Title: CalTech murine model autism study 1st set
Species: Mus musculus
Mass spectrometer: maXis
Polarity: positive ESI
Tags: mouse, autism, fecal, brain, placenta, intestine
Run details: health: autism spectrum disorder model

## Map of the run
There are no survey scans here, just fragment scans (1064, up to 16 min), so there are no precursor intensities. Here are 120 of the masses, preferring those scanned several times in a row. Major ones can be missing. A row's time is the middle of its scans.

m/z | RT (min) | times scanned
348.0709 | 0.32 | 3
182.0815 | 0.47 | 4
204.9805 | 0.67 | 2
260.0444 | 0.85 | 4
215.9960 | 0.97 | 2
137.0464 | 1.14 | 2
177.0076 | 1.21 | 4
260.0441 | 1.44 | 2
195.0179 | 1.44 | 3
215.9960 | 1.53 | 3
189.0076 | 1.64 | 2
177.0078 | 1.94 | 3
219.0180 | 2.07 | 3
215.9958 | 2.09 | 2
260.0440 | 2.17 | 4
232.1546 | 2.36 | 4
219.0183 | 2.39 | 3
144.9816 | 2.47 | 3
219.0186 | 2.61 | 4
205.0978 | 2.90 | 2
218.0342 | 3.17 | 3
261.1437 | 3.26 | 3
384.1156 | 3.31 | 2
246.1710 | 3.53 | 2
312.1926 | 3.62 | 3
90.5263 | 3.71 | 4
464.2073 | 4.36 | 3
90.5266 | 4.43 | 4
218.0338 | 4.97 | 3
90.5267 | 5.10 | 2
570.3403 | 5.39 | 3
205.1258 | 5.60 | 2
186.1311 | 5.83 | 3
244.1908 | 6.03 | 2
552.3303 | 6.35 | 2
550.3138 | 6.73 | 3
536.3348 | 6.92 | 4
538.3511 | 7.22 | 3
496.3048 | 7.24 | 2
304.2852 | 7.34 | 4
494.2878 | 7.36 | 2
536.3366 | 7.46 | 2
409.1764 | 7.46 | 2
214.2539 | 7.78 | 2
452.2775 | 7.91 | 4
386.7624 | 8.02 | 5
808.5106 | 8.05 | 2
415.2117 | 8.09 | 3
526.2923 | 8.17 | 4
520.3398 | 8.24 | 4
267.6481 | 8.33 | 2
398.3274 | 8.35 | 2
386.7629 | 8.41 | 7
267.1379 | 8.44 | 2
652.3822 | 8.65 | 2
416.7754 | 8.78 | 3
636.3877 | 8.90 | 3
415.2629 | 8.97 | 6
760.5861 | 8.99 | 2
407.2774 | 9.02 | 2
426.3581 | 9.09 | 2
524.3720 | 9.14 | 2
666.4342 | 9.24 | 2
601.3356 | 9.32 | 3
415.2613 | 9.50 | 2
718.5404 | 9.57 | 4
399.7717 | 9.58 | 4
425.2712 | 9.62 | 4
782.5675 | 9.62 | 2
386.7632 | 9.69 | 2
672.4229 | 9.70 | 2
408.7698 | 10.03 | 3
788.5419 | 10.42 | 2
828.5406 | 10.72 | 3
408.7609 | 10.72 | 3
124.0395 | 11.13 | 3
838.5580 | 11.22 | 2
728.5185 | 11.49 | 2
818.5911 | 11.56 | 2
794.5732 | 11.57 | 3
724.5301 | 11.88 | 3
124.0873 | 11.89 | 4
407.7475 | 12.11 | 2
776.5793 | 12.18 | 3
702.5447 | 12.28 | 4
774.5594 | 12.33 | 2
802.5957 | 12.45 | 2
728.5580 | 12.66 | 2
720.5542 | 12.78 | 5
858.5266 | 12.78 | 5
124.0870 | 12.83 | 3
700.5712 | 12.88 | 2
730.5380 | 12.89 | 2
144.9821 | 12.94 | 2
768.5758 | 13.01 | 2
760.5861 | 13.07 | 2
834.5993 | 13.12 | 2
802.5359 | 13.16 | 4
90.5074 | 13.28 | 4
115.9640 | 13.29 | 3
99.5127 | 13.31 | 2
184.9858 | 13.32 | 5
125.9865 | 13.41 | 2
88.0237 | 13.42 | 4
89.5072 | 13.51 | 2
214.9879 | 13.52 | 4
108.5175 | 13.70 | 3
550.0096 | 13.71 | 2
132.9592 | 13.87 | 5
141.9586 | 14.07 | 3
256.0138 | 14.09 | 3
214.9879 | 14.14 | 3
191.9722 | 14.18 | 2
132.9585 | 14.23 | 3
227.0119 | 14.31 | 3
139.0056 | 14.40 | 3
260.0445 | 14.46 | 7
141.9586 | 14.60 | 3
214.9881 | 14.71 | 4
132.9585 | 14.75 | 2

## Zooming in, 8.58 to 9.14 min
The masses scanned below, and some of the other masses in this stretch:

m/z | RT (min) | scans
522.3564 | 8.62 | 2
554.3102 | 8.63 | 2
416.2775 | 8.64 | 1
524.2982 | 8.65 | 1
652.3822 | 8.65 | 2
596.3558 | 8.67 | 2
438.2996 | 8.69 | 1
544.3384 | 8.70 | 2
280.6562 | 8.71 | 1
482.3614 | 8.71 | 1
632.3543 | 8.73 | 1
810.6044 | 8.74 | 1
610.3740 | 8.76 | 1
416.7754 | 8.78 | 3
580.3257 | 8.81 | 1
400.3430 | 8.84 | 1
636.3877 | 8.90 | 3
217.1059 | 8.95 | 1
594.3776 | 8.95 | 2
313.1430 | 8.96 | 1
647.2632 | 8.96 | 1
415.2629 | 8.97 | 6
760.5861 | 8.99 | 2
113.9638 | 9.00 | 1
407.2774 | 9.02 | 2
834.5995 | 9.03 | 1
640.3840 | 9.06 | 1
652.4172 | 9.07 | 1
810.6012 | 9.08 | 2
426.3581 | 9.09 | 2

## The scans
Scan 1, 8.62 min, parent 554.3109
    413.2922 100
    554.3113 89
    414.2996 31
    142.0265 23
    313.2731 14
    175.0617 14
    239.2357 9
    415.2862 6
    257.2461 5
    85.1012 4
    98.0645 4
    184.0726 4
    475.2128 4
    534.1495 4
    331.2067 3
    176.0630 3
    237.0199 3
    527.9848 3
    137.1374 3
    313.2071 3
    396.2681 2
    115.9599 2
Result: The ion is C25H49NO10P+.

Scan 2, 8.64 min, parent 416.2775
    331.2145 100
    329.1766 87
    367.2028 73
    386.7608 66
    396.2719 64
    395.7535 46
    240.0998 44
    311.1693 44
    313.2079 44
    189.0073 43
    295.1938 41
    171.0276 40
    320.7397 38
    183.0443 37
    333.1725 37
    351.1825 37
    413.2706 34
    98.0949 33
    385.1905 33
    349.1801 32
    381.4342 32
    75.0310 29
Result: Precursor loses HF to 396.2719.

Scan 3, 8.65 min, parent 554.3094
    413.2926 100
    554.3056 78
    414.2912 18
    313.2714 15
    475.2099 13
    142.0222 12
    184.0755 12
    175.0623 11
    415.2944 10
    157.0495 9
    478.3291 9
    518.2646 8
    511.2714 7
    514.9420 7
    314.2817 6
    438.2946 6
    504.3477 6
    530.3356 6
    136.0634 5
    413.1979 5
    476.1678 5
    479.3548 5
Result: Best ion formula, uncertain: C25H49NO10P+.

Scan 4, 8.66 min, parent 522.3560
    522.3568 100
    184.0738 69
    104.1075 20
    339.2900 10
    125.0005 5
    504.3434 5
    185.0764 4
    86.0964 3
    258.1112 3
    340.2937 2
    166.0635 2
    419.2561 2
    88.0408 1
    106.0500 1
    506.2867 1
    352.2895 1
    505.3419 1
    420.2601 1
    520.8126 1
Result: [M+H]+ of LPC 18:1, C26H52NO7P (rule-based lipid annotation).
Fragment ions: 86.0964 C5H12N+; 104.1075 C5H14NO+; 125.0005 C2H6O4P+; 339.2900 C21H39O3+; 504.3434 C26H51NO6P+ (H2O lost); 522.3568 C26H53NO7P+ (precursor)

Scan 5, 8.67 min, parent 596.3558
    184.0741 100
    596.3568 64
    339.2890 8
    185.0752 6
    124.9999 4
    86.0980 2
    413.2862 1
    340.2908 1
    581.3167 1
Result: Likely the lipid PC 20:1;O2 (C28H54NO10P, [M+H]+). (p = 0.75).
Fragment ions: 124.9999 C2H6O4P+; 339.2890 C21H39O3+; 596.3568 C28H55NO10P+ (precursor)

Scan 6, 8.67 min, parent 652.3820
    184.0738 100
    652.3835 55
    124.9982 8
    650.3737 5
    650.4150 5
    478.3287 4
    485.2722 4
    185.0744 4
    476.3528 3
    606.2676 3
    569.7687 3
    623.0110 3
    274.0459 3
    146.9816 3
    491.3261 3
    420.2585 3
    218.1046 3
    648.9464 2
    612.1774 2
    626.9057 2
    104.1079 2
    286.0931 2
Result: Best ion formula, uncertain: C31H59NO11P+. (p = 0.58).
Fragment ions: 124.9982 C2H6O4P+; 478.3287 C24H49NO6P+; 652.3835 C31H59NO11P+ (precursor)

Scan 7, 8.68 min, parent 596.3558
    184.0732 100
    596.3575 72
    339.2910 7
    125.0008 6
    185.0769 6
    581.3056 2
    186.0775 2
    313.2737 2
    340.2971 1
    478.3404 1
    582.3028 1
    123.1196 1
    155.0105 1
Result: Likely the lipid PC 20:1;O2 (C28H54NO10P, [M+H]+). (p = 0.73).
Fragment ions: 184.0732 C5H15NO4P+; 596.3575 C28H55NO10P+ (precursor)

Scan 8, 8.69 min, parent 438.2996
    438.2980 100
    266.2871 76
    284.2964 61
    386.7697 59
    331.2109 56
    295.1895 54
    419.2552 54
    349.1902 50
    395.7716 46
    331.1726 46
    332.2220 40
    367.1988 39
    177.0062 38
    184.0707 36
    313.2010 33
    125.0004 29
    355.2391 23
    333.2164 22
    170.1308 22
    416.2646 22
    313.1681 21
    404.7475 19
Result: Best ion formula, uncertain: C21H45NO6P+. This scan alone may not settle the call. Some main peaks are unassigned, so the spectrum may be mixed.

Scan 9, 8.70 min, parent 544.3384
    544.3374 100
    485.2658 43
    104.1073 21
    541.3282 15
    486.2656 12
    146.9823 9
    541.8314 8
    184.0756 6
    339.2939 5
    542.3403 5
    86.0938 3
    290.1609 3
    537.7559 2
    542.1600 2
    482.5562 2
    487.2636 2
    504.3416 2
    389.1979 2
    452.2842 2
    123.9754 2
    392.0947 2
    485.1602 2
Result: Elutes with scan 4, and the two masses fit one molecule, C26H52NO7P, as [M+H]+ there and [M+Na]+ here. The ion is then C26H52NNaO7P+.

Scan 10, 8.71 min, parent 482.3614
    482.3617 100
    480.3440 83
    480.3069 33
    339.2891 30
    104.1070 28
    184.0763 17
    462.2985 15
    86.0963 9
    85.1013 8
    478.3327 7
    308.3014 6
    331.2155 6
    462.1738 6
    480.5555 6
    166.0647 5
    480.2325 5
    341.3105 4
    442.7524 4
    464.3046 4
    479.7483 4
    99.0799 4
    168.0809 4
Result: The ion is C24H53NO6P+.

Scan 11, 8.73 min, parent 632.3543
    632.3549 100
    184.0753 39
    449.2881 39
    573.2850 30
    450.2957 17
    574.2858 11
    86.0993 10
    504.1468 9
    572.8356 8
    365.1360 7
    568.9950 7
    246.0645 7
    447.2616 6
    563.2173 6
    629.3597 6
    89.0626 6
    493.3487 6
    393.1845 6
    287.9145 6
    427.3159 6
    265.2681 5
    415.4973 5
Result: Best ion formula, uncertain: C29H56NNaO10P+. (p = 0.83). Likely class: Glycerophospholipids.
Fragment ions: 184.0753 C12H10NO+; 365.1360 C15H26O8P+; 447.2616 C26H40O4P+; 493.3487 C27H50NaO6+; 632.3549 C29H56NNaO10P+ (precursor)

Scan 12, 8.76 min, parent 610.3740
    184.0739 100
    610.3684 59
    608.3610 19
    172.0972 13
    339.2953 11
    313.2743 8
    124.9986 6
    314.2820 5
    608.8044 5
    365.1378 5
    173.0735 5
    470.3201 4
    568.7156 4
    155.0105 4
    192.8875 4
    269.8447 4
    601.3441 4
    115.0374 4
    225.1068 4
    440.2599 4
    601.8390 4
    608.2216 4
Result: Tentatively the lipid PC 21:1;O2 (C29H56NO10P, [M+H]+). (p = 0.58).
Fragment ions: 115.0374 C5H7O3+; 124.9986 C2H6O4P+; 155.0105 C3H8O5P+; 172.0972 C8H14NO3+; 313.2743 C19H37O3+; 314.2820 C22H36N+; 470.3201 C22H49NO7P+; 610.3684 C29H57NO10P+ (precursor)

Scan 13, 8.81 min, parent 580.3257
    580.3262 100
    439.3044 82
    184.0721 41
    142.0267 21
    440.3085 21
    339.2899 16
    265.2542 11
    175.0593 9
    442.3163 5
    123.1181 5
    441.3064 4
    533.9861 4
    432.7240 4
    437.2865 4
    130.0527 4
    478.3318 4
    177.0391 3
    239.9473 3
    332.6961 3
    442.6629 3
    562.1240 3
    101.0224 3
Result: Best ion formula, uncertain: C27H51NO10P+. (p = 0.75). Likely class: Glycerophospholipids.
Fragment ions: 142.0267 C2H9NO4P+; 175.0593 C7H11O5+; 177.0391 C6H9O6+; 184.0721 C5H15NO4P+; 339.2899 C21H39O3+; 437.2865 C25H41O6+; 439.3044 C25H43O6+; 442.3163 C24H44NO6+; 580.3262 C27H51NO10P+ (precursor)

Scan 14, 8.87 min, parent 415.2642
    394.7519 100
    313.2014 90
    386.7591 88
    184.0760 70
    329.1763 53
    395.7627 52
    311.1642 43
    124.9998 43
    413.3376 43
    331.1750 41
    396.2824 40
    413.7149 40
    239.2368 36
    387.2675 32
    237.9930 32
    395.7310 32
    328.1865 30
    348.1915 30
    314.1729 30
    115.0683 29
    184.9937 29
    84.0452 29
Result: Precursor loses CO to 387.2675.

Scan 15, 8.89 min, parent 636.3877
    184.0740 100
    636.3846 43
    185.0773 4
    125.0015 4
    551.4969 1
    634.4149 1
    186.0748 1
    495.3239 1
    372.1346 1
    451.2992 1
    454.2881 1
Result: Best ion formula, uncertain: C31H59NO10P+.

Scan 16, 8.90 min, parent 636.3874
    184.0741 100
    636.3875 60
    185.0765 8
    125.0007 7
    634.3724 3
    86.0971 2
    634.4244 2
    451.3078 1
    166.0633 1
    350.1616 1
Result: Best ion formula, uncertain: C31H59NO10P+.

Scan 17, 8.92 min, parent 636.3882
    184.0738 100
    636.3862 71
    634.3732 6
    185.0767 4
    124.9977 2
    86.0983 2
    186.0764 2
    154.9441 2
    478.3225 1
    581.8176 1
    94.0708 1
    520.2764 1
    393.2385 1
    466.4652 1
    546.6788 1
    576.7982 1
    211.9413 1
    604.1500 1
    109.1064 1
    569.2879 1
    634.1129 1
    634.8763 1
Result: Best ion formula, uncertain: C31H59NO10P+.

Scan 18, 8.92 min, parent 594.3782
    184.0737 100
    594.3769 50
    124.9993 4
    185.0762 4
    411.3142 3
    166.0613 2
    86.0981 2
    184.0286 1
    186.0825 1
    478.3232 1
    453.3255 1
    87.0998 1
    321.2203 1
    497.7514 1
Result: Tentatively the lipid PC 21:1;O (C29H56NO9P, [M+H]+). (p = 0.55).
Fragment ions: 124.9993 C2H6O4P+; 594.3769 C29H57NO9P+ (precursor)

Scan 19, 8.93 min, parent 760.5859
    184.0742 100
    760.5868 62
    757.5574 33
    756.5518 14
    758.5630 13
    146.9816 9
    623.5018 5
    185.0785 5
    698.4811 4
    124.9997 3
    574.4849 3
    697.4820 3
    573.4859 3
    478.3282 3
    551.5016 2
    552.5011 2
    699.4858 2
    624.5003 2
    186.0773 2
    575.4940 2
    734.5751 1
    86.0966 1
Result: Ion C42H83NO8P+, likely [M+H]+ of C42H82NO8P; structure open. (p = 0.90) Likely class: Glycerophospholipids.

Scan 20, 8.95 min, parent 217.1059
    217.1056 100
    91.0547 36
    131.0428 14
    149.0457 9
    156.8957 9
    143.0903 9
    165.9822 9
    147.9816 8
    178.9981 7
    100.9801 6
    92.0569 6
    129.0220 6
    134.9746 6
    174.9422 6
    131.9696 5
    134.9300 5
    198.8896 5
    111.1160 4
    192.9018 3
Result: No confident match or formula.

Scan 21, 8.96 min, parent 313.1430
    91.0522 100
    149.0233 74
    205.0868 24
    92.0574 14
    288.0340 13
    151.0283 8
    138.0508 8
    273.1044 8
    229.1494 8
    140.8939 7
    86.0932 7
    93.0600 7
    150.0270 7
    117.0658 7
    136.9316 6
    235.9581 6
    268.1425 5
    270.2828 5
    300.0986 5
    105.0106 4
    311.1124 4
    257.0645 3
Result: The ion is C19H21O4+. This scan alone may not settle the call. Some main peaks are unassigned, so the spectrum may be mixed.

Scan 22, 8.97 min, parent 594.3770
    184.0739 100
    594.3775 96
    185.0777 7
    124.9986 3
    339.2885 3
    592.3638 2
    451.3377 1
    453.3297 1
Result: Tentatively the lipid PC 21:1;O (C29H56NO9P, [M+H]+). (p = 0.54)

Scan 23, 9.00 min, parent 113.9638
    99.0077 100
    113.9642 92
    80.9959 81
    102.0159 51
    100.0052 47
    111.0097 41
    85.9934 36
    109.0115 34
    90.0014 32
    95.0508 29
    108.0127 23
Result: Likely iron adduct ion: FeC2H4NO+. This scan alone may not settle the call. (p = 0.90)

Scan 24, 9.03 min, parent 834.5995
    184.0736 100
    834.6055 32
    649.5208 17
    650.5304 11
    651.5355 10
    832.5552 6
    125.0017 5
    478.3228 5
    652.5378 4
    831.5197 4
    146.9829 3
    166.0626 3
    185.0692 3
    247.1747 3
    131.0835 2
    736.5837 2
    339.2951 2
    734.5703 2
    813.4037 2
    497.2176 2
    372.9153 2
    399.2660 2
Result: Ion C48H85NO8P+, likely [M+H]+ of C48H84NO8P; structure open. (p = 0.95) Likely class: Glycerophospholipids.

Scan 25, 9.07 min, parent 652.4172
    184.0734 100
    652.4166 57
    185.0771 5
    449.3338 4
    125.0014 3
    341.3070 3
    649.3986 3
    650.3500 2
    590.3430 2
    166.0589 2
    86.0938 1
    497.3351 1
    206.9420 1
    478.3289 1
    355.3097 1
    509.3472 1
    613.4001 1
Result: Ion C32H63NO10P+, likely [M+H]+ of C32H62NO10P; structure open. (p = 0.70). Likely class: Glycerophospholipids.
Fragment ions: 184.0734 C5H15NO4P+; 652.4166 C32H63NO10P+ (precursor)

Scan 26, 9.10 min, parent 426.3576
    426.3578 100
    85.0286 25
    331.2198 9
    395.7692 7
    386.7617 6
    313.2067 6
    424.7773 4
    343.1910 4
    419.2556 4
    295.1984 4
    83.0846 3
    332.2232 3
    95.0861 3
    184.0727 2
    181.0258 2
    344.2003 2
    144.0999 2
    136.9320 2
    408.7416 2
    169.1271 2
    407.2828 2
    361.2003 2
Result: The ion is C25H48NO4+.

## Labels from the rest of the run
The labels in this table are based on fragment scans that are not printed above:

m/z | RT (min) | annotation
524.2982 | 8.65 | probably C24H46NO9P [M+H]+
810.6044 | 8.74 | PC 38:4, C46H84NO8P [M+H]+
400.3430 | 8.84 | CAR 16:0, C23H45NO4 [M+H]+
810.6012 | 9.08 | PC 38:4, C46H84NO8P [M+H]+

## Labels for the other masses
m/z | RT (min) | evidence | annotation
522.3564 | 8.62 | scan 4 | LPC 18:1, C26H52NO7P [M+H]+
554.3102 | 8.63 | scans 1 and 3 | probably C25H49NO10P+
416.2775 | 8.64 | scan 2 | not assigned
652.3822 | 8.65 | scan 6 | tentatively C31H59NO11P+
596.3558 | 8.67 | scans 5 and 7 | likely PC 20:1;O2, C28H54NO10P [M+H]+
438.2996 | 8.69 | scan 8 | tentatively C21H45NO6P+ (the spectrum may be mixed)
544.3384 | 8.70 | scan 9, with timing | probably [M+Na]+ of the molecule that gives 522.3564 (LPC 18:1)
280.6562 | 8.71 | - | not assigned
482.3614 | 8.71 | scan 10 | probably C24H53NO6P+
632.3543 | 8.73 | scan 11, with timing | probably [M+Na]+ of the molecule that gives 610.3740 (tentatively PC 21:1;O2)
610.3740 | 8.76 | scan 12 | tentatively PC 21:1;O2, C29H56NO10P [M+H]+
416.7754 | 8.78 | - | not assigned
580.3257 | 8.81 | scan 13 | tentatively C27H51NO10P+
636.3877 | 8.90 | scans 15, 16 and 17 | tentatively C31H59NO10P+
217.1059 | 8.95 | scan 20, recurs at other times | not assigned (perhaps background, or a peak's tail)
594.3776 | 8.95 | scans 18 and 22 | tentatively PC 21:1;O, C29H56NO9P [M+H]+
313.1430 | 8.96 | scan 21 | probably C19H21O4+ (the spectrum may be mixed)
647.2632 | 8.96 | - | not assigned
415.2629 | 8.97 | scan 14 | not assigned
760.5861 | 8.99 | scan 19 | probably C42H82NO8P [M+H]+
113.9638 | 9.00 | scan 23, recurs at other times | probably an iron adduct ion (perhaps background, or a peak's tail)
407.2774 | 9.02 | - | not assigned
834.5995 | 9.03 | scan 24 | probably C48H84NO8P [M+H]+
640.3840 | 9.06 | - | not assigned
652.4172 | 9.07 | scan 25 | probably C32H62NO10P [M+H]+
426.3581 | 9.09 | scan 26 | probably C25H48NO4+

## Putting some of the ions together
- At 8.62 min, 2 masses probably come from one molecule, LPC 18:1 (C26H52NO7P): 522.3564 [M+H]+ and 544.3384 [M+Na]+.
- At 8.76 min, 2 masses probably come from one molecule, tentatively PC 21:1;O2 (C29H56NO10P): 610.3740 [M+H]+ and 632.3543 [M+Na]+.